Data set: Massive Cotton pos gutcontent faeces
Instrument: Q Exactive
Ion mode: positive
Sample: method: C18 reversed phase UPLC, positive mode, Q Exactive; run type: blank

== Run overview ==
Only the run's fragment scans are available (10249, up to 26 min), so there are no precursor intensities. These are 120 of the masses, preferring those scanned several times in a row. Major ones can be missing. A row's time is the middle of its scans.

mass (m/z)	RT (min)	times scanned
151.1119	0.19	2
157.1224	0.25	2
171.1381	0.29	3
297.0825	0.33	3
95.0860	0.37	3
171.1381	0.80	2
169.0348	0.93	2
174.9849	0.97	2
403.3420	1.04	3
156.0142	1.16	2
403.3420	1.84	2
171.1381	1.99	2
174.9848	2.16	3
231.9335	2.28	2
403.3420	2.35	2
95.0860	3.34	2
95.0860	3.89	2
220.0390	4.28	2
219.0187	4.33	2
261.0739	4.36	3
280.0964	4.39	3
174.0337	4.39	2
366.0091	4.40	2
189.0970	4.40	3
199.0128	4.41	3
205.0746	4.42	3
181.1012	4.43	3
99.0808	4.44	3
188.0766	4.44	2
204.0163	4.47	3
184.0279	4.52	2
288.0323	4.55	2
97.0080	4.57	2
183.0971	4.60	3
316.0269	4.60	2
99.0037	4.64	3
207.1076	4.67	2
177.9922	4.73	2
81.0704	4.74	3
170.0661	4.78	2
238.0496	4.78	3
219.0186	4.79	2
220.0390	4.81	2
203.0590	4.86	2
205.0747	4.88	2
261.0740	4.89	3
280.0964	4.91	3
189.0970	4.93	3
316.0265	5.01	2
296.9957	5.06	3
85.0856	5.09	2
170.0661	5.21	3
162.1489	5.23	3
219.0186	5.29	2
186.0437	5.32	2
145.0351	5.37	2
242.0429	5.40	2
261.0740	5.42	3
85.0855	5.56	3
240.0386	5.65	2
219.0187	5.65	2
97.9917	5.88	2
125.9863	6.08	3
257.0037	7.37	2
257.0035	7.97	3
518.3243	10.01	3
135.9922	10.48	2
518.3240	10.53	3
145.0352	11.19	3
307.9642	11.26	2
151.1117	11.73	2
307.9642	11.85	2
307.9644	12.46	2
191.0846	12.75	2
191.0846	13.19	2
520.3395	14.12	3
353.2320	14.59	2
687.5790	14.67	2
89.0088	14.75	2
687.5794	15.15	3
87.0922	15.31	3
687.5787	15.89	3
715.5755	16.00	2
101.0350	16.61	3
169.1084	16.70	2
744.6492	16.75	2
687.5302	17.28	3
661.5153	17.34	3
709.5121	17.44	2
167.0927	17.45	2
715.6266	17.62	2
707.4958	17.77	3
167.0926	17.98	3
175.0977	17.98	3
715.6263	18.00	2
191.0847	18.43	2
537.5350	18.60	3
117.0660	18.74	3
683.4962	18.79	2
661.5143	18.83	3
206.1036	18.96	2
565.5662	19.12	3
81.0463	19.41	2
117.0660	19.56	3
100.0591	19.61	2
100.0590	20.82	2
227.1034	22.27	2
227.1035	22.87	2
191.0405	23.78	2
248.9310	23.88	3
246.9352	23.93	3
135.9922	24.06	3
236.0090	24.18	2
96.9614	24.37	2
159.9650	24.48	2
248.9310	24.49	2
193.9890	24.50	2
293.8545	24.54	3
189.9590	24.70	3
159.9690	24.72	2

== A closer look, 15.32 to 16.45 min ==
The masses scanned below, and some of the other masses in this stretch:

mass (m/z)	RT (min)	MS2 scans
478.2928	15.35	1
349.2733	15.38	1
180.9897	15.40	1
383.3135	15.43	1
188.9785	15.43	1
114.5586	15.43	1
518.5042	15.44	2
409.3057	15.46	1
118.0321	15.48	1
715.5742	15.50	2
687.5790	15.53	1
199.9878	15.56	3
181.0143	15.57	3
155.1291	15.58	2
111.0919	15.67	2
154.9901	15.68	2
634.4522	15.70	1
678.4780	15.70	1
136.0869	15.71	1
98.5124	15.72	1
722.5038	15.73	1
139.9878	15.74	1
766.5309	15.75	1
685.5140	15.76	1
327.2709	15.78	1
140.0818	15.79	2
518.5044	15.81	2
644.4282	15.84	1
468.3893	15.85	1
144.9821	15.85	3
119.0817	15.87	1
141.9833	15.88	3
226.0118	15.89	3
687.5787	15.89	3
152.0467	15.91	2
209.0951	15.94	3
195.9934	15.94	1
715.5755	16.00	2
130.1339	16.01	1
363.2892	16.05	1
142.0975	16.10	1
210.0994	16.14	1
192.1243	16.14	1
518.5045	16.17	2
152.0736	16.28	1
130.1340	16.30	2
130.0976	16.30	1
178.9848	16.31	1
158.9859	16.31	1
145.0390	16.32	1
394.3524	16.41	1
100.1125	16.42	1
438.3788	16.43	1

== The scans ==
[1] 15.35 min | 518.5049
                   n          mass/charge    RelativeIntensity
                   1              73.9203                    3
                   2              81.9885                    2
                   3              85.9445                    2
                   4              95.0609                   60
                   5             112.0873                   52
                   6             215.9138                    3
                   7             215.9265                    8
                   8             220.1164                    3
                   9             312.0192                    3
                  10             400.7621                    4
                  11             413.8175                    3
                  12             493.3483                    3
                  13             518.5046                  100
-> Ion formula C33H64N3O+; adduct and structure open. A better scan would help confirm this. (p = 0.98).
Peak formulas, by exact mass:
- m/z 95.0609 C5H7N2+
- m/z 112.0873 C5H10N3+
- m/z 518.5046 C33H64N3O+ precursor

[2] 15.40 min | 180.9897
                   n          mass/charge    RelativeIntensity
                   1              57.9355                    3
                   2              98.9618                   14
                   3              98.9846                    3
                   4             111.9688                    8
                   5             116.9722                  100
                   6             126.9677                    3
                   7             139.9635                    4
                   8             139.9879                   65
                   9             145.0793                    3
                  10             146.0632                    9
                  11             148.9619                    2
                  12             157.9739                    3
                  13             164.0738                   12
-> Reads as inorganic or metal-containing ion. (p = 0.80)

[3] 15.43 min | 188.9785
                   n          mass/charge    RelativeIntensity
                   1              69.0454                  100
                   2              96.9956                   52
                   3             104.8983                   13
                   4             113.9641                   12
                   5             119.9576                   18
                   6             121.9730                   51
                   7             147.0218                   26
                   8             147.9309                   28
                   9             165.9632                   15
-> Reads as inorganic or metal-containing ion. (p = 0.80)

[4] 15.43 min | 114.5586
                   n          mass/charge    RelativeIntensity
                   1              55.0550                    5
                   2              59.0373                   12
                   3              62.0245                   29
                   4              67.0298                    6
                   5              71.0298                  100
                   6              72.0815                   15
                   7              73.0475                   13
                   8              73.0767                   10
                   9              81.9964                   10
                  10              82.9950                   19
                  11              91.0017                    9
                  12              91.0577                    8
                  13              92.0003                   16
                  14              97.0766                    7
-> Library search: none. Formula: undetermined.

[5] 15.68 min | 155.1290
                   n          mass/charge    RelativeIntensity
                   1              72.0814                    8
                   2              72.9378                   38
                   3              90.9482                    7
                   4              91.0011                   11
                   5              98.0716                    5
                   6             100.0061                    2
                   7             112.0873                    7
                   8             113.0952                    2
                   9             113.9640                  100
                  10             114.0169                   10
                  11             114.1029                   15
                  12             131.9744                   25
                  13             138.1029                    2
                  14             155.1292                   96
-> Ion formula C7H15N4+; adduct and structure open. A better scan would help confirm this. Some main peaks are unassigned, so the spectrum may be mixed.

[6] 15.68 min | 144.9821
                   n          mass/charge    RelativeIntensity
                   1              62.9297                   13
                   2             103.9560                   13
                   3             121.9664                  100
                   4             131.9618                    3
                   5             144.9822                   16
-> Reads as inorganic or metal-containing ion. (p = 0.80)

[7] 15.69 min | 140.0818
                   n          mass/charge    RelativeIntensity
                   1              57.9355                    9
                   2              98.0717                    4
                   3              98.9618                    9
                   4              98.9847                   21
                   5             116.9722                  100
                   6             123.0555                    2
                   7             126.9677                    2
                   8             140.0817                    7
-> C6H10N3O+; most likely C6H9N3O as [M+H]+. No structure assigned. Some main peaks are unassigned, so the spectrum may be mixed.

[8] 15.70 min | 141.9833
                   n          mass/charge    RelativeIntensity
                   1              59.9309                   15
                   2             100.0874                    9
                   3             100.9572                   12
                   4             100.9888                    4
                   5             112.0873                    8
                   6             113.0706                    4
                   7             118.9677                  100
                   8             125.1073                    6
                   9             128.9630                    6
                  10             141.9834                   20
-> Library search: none. Formula: undetermined.

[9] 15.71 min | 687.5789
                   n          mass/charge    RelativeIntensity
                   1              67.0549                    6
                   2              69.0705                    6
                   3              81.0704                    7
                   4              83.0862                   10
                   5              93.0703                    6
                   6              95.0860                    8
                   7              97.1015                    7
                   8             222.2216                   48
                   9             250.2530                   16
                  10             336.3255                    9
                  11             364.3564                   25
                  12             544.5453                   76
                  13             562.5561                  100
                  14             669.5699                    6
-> Best ion formula, uncertain: C39H80N2O5P+. (p = 0.61).
Possible structures for C39H79N2O5P [M+H]+ (probability):
- CCCCCCCCCCC=CC(O)C(COP(=O)(O)CCN)NC(=O)CCCCCCCCCCCCCCCCCCCCC (in silico) (9%)
- CCCCCCCCCCCCC=CC(O)C(COP(=O)(O)CCN)NC(=O)CCCCCCCCCCCCCCCCCCC (in silico) (5%)
- something else (86%)
Peak formulas, by exact mass:
- m/z 67.0549 C5H7+
- m/z 69.0705 C5H9+
- m/z 81.0704 C6H9+
- m/z 83.0862 C6H11+
- m/z 93.0703 C7H9+
- m/z 95.0860 C7H11+
- m/z 97.1015 C7H13+
- m/z 222.2216 C15H28N+
- m/z 250.2530 C17H32N+
- m/z 544.5453 C37H70NO+
- m/z 562.5561 C37H72NO2+
- m/z 669.5699 C39H78N2O4P+ (loss of H2O)

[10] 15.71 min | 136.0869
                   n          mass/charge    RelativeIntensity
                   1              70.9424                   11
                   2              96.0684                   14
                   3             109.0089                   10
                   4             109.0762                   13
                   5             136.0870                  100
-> C7H10N3+; most likely C7H9N3 as [M+H]+. No structure assigned. (p = 0.89).
Peak formulas, by exact mass:
- m/z 109.0762 C6H9N2+ (loss of HCN)
- m/z 136.0870 C7H10N3+ precursor

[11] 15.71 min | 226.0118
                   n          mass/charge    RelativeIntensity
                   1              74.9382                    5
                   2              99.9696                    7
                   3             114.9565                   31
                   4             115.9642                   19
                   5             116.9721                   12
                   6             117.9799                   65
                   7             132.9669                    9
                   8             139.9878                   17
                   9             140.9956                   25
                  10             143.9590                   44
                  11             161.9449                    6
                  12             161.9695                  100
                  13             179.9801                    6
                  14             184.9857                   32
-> Reads as inorganic or metal-containing ion. (p = 0.80)

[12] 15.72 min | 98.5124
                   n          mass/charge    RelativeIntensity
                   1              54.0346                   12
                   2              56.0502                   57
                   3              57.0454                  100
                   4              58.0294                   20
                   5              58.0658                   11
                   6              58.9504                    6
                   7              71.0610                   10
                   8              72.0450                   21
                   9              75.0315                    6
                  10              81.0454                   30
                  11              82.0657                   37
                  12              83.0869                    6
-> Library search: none. Formula: undetermined.

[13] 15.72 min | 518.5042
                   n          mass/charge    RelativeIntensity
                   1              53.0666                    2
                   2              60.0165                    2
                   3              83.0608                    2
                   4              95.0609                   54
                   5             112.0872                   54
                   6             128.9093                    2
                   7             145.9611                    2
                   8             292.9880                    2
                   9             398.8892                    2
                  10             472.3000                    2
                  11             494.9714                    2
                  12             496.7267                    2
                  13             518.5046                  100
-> C33H64N3O+; most likely C33H63N3O as [M+H]+. No structure assigned. A better scan would help confirm this. (p = 0.92).
Possible structures for C33H63N3O [M+H]+ (probability):
- CCCCCCCCCCCCCCCCCCCCCCCCCCCC(=O)NCCc1c[nH]cn1 (31%)
- something else (69%)
Peak formulas, by exact mass:
- m/z 83.0608 C4H7N2+
- m/z 95.0609 C5H7N2+
- m/z 112.0872 C5H10N3+
- m/z 518.5046 C33H64N3O+ precursor

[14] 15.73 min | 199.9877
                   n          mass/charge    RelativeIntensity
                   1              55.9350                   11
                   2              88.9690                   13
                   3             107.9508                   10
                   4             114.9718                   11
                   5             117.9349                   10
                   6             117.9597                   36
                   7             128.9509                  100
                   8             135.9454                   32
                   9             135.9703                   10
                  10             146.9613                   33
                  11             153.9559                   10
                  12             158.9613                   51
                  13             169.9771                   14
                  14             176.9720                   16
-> Reads as inorganic or metal-containing ion. (p = 0.80)

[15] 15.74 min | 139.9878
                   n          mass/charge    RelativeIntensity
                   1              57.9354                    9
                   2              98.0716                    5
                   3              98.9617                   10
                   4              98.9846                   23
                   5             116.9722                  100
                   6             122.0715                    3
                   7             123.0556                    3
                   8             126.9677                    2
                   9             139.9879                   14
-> Reads as inorganic or metal-containing ion. (p = 0.80)

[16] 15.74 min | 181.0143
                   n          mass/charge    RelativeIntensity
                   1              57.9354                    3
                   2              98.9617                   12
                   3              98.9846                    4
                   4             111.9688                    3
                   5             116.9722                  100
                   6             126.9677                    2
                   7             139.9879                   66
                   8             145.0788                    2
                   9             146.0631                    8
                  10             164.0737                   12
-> Reads as inorganic or metal-containing ion. (p = 0.80)

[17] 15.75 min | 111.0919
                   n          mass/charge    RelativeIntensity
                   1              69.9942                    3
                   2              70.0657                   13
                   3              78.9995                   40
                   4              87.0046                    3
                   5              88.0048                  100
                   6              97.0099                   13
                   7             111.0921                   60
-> Ion formula C6H11N2+; adduct and structure open. A better scan would help confirm this. Some main peaks are unassigned, so the spectrum may be mixed.

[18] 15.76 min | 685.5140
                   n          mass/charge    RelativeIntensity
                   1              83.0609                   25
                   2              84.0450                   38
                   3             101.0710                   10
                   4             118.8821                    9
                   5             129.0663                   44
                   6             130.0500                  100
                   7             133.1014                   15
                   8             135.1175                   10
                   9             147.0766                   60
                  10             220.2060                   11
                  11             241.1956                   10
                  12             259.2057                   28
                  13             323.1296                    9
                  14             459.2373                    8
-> C41H69N2O6+; most likely C41H68N2O6 as [M+H]+. No structure assigned. (p = 0.86).
Peak formulas, by exact mass:
- m/z 83.0609 C4H7N2+
- m/z 84.0450 C4H6NO+
- m/z 101.0710 C4H9N2O+
- m/z 129.0663 C5H9N2O2+
- m/z 130.0500 C5H8NO3+
- m/z 133.1014 C10H13+
- m/z 135.1175 C10H15+
- m/z 147.0766 C5H11N2O3+
- m/z 220.2060 C15H26N+
- m/z 241.1956 C18H25+
- m/z 259.2057 C18H27O+
- m/z 323.1296 C20H19O4+

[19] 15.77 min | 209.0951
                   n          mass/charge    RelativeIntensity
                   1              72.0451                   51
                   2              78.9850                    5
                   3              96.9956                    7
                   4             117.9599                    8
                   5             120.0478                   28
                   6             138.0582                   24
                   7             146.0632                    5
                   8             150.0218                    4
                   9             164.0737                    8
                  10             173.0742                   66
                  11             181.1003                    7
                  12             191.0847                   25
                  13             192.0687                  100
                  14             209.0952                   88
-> Best ion formula, uncertain: C7H17N2O3S+. The call may need more than this one scan. (p = 0.84).
Peak formulas, by exact mass:
- m/z 72.0451 C3H6NO+
- m/z 78.9850 CH3O2S+
- m/z 96.9956 CH5O3S+
- m/z 120.0478 C4H10NOS+ (loss of C3H7NO2)
- m/z 138.0582 C4H12NO2S+ (loss of C3H5NO)
- m/z 146.0632 C6H12NOS+ (loss of CH5NO2)
- m/z 164.0737 C6H14NO2S+ (loss of CH3NO)
- m/z 173.0742 C7H13N2OS+ (loss of 2 H2O)
- m/z 181.1003 C6H17N2O2S+ (loss of CO)
- m/z 191.0847 C7H15N2O2S+ (loss of H2O)
- m/z 192.0687 C7H14NO3S+ (loss of NH3)
- m/z 209.0952 C7H17N2O3S+ precursor

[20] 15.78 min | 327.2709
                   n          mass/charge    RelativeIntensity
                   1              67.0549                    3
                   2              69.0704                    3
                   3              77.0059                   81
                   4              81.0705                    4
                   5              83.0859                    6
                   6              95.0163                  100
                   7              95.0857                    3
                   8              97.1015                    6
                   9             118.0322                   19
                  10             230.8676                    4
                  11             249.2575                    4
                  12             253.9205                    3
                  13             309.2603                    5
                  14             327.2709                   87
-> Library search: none. Formula: undetermined. Small ions: 97.1015 C7H13+, 83.0859 C6H11+.

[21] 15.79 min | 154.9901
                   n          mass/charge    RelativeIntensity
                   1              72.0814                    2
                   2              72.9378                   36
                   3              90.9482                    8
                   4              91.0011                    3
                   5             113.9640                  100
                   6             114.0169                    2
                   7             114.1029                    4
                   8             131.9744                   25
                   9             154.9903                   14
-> Reads as inorganic or metal-containing ion. (p = 0.80)

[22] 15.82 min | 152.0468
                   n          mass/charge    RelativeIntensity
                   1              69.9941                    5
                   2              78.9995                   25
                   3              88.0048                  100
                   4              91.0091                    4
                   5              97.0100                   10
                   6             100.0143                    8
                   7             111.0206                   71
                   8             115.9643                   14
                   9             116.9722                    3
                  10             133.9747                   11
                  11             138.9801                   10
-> Best ion formula, uncertain: C4H11NO3P+. Another ion of the same compound would help confirm this. Some main peaks are unassigned, so the spectrum may be mixed.

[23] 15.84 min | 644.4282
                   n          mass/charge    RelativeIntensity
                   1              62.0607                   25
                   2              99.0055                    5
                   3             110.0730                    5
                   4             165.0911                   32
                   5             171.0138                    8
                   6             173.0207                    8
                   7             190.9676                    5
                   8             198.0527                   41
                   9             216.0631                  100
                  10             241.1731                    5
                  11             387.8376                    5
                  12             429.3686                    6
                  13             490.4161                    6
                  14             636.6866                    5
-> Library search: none. Tentative formulas, best first: C32H64NNaO8P+ 0.27. Small ions: 62.0607 C2H8NO+.

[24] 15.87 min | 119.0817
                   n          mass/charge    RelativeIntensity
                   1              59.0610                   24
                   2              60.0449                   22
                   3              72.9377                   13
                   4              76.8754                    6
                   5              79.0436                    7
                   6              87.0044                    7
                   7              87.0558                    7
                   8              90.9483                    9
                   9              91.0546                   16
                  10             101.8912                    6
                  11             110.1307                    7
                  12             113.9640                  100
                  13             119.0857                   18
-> Ion formula C4H11N2O2+; adduct and structure open. Another ion of the same compound would help confirm this. Some main peaks are unassigned, so the spectrum may be mixed.

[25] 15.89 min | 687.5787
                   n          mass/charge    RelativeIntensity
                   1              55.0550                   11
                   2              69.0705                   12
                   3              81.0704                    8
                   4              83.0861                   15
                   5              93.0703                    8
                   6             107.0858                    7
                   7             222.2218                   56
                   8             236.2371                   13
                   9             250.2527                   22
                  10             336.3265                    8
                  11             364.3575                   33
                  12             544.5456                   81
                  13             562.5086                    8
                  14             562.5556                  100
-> Best ion formula, uncertain: C39H80N2O5P+. (p = 0.61).
Possible structures for C39H79N2O5P [M+H]+ (probability):
- CCCCCCCCCCC=CC(O)C(COP(=O)(O)CCN)NC(=O)CCCCCCCCCCCCCCCCCCCCC (in silico) (9%)
- CCCCCCCCCCCCC=CC(O)C(COP(=O)(O)CCN)NC(=O)CCCCCCCCCCCCCCCCCCC (in silico) (5%)
- something else (86%)
Peak formulas, by exact mass:
- m/z 55.0550 C4H7+
- m/z 69.0705 C5H9+
- m/z 81.0704 C6H9+
- m/z 83.0861 C6H11+
- m/z 93.0703 C7H9+
- m/z 107.0858 C8H11+
- m/z 222.2218 C15H28N+
- m/z 236.2371 C16H30N+
- m/z 250.2527 C17H32N+
- m/z 336.3265 C22H42NO+
- m/z 364.3575 C24H46NO+
- m/z 544.5456 C37H70NO+
- m/z 562.5556 C37H72NO2+

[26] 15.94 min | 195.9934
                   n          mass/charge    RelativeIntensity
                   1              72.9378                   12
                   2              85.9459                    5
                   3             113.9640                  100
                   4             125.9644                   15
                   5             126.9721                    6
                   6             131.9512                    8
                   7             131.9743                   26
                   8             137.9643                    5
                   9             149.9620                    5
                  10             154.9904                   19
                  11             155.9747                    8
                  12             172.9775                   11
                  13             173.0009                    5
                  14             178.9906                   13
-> Reads as inorganic or metal-containing ion. (p = 0.80)

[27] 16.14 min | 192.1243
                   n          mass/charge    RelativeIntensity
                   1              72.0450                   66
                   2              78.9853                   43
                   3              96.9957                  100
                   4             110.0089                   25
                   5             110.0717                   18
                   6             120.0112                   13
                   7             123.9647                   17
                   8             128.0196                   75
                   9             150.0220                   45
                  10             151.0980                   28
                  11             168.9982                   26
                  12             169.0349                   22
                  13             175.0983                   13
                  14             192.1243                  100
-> Ion formula C9H14N5+; adduct and structure open. A better scan would help confirm this.

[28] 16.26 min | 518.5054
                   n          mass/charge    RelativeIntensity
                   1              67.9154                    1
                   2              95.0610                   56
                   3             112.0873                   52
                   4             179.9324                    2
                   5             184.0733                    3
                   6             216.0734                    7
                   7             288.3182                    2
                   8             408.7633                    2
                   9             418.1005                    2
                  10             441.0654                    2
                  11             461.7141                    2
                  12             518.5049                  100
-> Tentatively CCCCCCCCCCCCCCCCCCCCCCCCCCCC(=O)NCCc1c[nH]cn1 or a related isomer (C33H63N3O, [M+H]+). (p = 0.53).
Peak formulas, by exact mass:
- m/z 95.0610 C5H7N2+
- m/z 112.0873 C5H10N3+
- m/z 518.5049 C33H64N3O+ precursor

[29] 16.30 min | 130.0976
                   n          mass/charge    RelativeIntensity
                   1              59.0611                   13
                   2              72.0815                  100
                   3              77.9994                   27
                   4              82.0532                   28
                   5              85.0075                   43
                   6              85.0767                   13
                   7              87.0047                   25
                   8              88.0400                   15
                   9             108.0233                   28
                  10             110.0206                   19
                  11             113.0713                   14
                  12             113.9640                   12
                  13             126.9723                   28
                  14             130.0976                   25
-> Ion formula C5H12N3O+; adduct and structure open.

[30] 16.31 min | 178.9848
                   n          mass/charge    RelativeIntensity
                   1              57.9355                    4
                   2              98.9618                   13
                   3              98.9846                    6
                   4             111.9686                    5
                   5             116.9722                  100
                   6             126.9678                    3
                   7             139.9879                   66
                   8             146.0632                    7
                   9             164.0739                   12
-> Reads as inorganic or metal-containing ion. (p = 0.80)

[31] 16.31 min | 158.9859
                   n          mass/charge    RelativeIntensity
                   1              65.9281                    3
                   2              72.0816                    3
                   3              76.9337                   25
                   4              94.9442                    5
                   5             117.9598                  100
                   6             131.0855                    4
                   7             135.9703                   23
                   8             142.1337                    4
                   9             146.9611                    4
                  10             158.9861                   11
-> Reads as inorganic or metal-containing ion. (p = 0.80)

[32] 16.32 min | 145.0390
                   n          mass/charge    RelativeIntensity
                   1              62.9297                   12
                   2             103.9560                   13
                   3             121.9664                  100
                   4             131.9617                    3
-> Reads as inorganic or metal-containing ion. (p = 0.80)

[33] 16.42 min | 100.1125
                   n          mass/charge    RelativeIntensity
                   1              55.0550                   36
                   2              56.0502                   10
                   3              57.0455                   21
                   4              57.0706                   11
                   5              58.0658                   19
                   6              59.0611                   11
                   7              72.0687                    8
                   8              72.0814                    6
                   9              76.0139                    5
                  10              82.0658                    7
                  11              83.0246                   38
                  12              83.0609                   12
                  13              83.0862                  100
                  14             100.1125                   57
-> C6H14N+; most likely C6H13N as [M+H]+. No structure assigned. (p = 0.86).
Possible structures for C6H13N [M+H]+ (probability):
- Cyclohexylamine, NC1CCCCC1 (25%)
- something else (75%)
Peak formulas, by exact mass:
- m/z 55.0550 C4H7+ (loss of C2H7N)
- m/z 56.0502 C3H6N+ (loss of C3H8)
- m/z 57.0706 C4H9+ (loss of C2H5N)
- m/z 58.0658 C3H8N+ (loss of C3H6)
- m/z 72.0814 C4H10N+ (loss of C2H4)
- m/z 83.0862 C6H11+ (loss of NH3)
- m/z 100.1125 C6H14N+ precursor

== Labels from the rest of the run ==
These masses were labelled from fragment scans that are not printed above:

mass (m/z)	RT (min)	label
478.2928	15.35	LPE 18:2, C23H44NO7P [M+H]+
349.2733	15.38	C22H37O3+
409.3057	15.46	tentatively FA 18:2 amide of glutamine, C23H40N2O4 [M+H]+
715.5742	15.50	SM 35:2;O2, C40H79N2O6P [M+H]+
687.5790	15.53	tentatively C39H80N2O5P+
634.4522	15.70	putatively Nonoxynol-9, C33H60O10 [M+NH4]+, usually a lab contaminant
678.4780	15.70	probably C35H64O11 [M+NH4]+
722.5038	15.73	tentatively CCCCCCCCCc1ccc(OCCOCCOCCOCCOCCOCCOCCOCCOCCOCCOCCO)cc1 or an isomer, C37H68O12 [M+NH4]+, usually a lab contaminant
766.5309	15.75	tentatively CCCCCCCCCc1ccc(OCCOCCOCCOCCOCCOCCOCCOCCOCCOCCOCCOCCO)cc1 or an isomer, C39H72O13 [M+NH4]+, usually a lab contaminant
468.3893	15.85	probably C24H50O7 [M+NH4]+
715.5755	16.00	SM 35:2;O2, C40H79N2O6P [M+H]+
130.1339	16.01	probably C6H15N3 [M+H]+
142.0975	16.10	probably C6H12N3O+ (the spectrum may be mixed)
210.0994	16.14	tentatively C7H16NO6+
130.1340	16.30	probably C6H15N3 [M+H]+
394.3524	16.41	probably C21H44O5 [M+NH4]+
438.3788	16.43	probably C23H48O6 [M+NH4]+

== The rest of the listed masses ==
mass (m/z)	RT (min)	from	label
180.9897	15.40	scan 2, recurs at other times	probably an inorganic or metal-containing ion (perhaps background, or a peak's tail)
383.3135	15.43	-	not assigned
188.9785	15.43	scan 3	probably an inorganic or metal-containing ion
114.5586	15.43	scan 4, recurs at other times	not assigned (perhaps background, or a peak's tail)
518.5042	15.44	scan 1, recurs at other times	probably C33H64N3O+ (perhaps background, or a peak's tail)
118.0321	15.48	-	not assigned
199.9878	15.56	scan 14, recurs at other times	probably an inorganic or metal-containing ion (perhaps background, or a peak's tail)
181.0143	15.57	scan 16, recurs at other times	probably an inorganic or metal-containing ion (perhaps background, or a peak's tail)
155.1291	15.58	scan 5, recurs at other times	probably C7H15N4+ (the spectrum may be mixed) (perhaps background, or a peak's tail)
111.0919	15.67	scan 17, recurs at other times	probably C6H11N2+ (the spectrum may be mixed) (perhaps background, or a peak's tail)
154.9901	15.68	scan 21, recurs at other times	probably an inorganic or metal-containing ion (perhaps background, or a peak's tail)
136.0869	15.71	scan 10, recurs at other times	probably C7H9N3 [M+H]+ (perhaps background, or a peak's tail)
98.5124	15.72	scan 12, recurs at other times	not assigned (perhaps background, or a peak's tail)
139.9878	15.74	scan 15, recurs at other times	probably an inorganic or metal-containing ion (perhaps background, or a peak's tail)
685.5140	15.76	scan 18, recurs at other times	probably C41H68N2O6 [M+H]+ (perhaps background, or a peak's tail)
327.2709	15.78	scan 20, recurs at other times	not assigned (perhaps background, or a peak's tail)
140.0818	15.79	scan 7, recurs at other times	probably C6H9N3O [M+H]+ (the spectrum may be mixed) (perhaps background, or a peak's tail)
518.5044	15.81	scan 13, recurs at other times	probably C33H63N3O [M+H]+ (perhaps background, or a peak's tail)
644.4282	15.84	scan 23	not assigned
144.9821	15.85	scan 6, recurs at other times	probably an inorganic or metal-containing ion (perhaps background, or a peak's tail)
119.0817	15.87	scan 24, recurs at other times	probably C4H11N2O2+ (the spectrum may be mixed) (perhaps background, or a peak's tail)
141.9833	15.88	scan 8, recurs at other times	not assigned (perhaps background, or a peak's tail)
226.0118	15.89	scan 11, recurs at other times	probably an inorganic or metal-containing ion (perhaps background, or a peak's tail)
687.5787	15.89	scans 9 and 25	tentatively C39H80N2O5P+
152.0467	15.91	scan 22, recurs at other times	tentatively C4H11NO3P+ (the spectrum may be mixed) (perhaps background, or a peak's tail)
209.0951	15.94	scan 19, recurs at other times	tentatively C7H17N2O3S+ (perhaps background, or a peak's tail)
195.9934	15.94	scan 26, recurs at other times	probably an inorganic or metal-containing ion (perhaps background, or a peak's tail)
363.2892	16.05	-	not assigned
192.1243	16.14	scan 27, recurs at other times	probably C9H14N5+ (perhaps background, or a peak's tail)
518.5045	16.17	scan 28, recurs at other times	tentatively CCCCCCCCCCCCCCCCCCCCCCCCCCCC(=O)NCCc1c[nH]cn1 or an isomer, C33H63N3O [M+H]+ (perhaps background, or a peak's tail)
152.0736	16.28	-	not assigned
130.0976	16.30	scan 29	probably C5H12N3O+
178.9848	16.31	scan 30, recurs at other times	probably an inorganic or metal-containing ion (perhaps background, or a peak's tail)
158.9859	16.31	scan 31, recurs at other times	probably an inorganic or metal-containing ion (perhaps background, or a peak's tail)
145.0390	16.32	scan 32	probably an inorganic or metal-containing ion
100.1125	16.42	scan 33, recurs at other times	probably C6H13N [M+H]+ (perhaps background, or a peak's tail)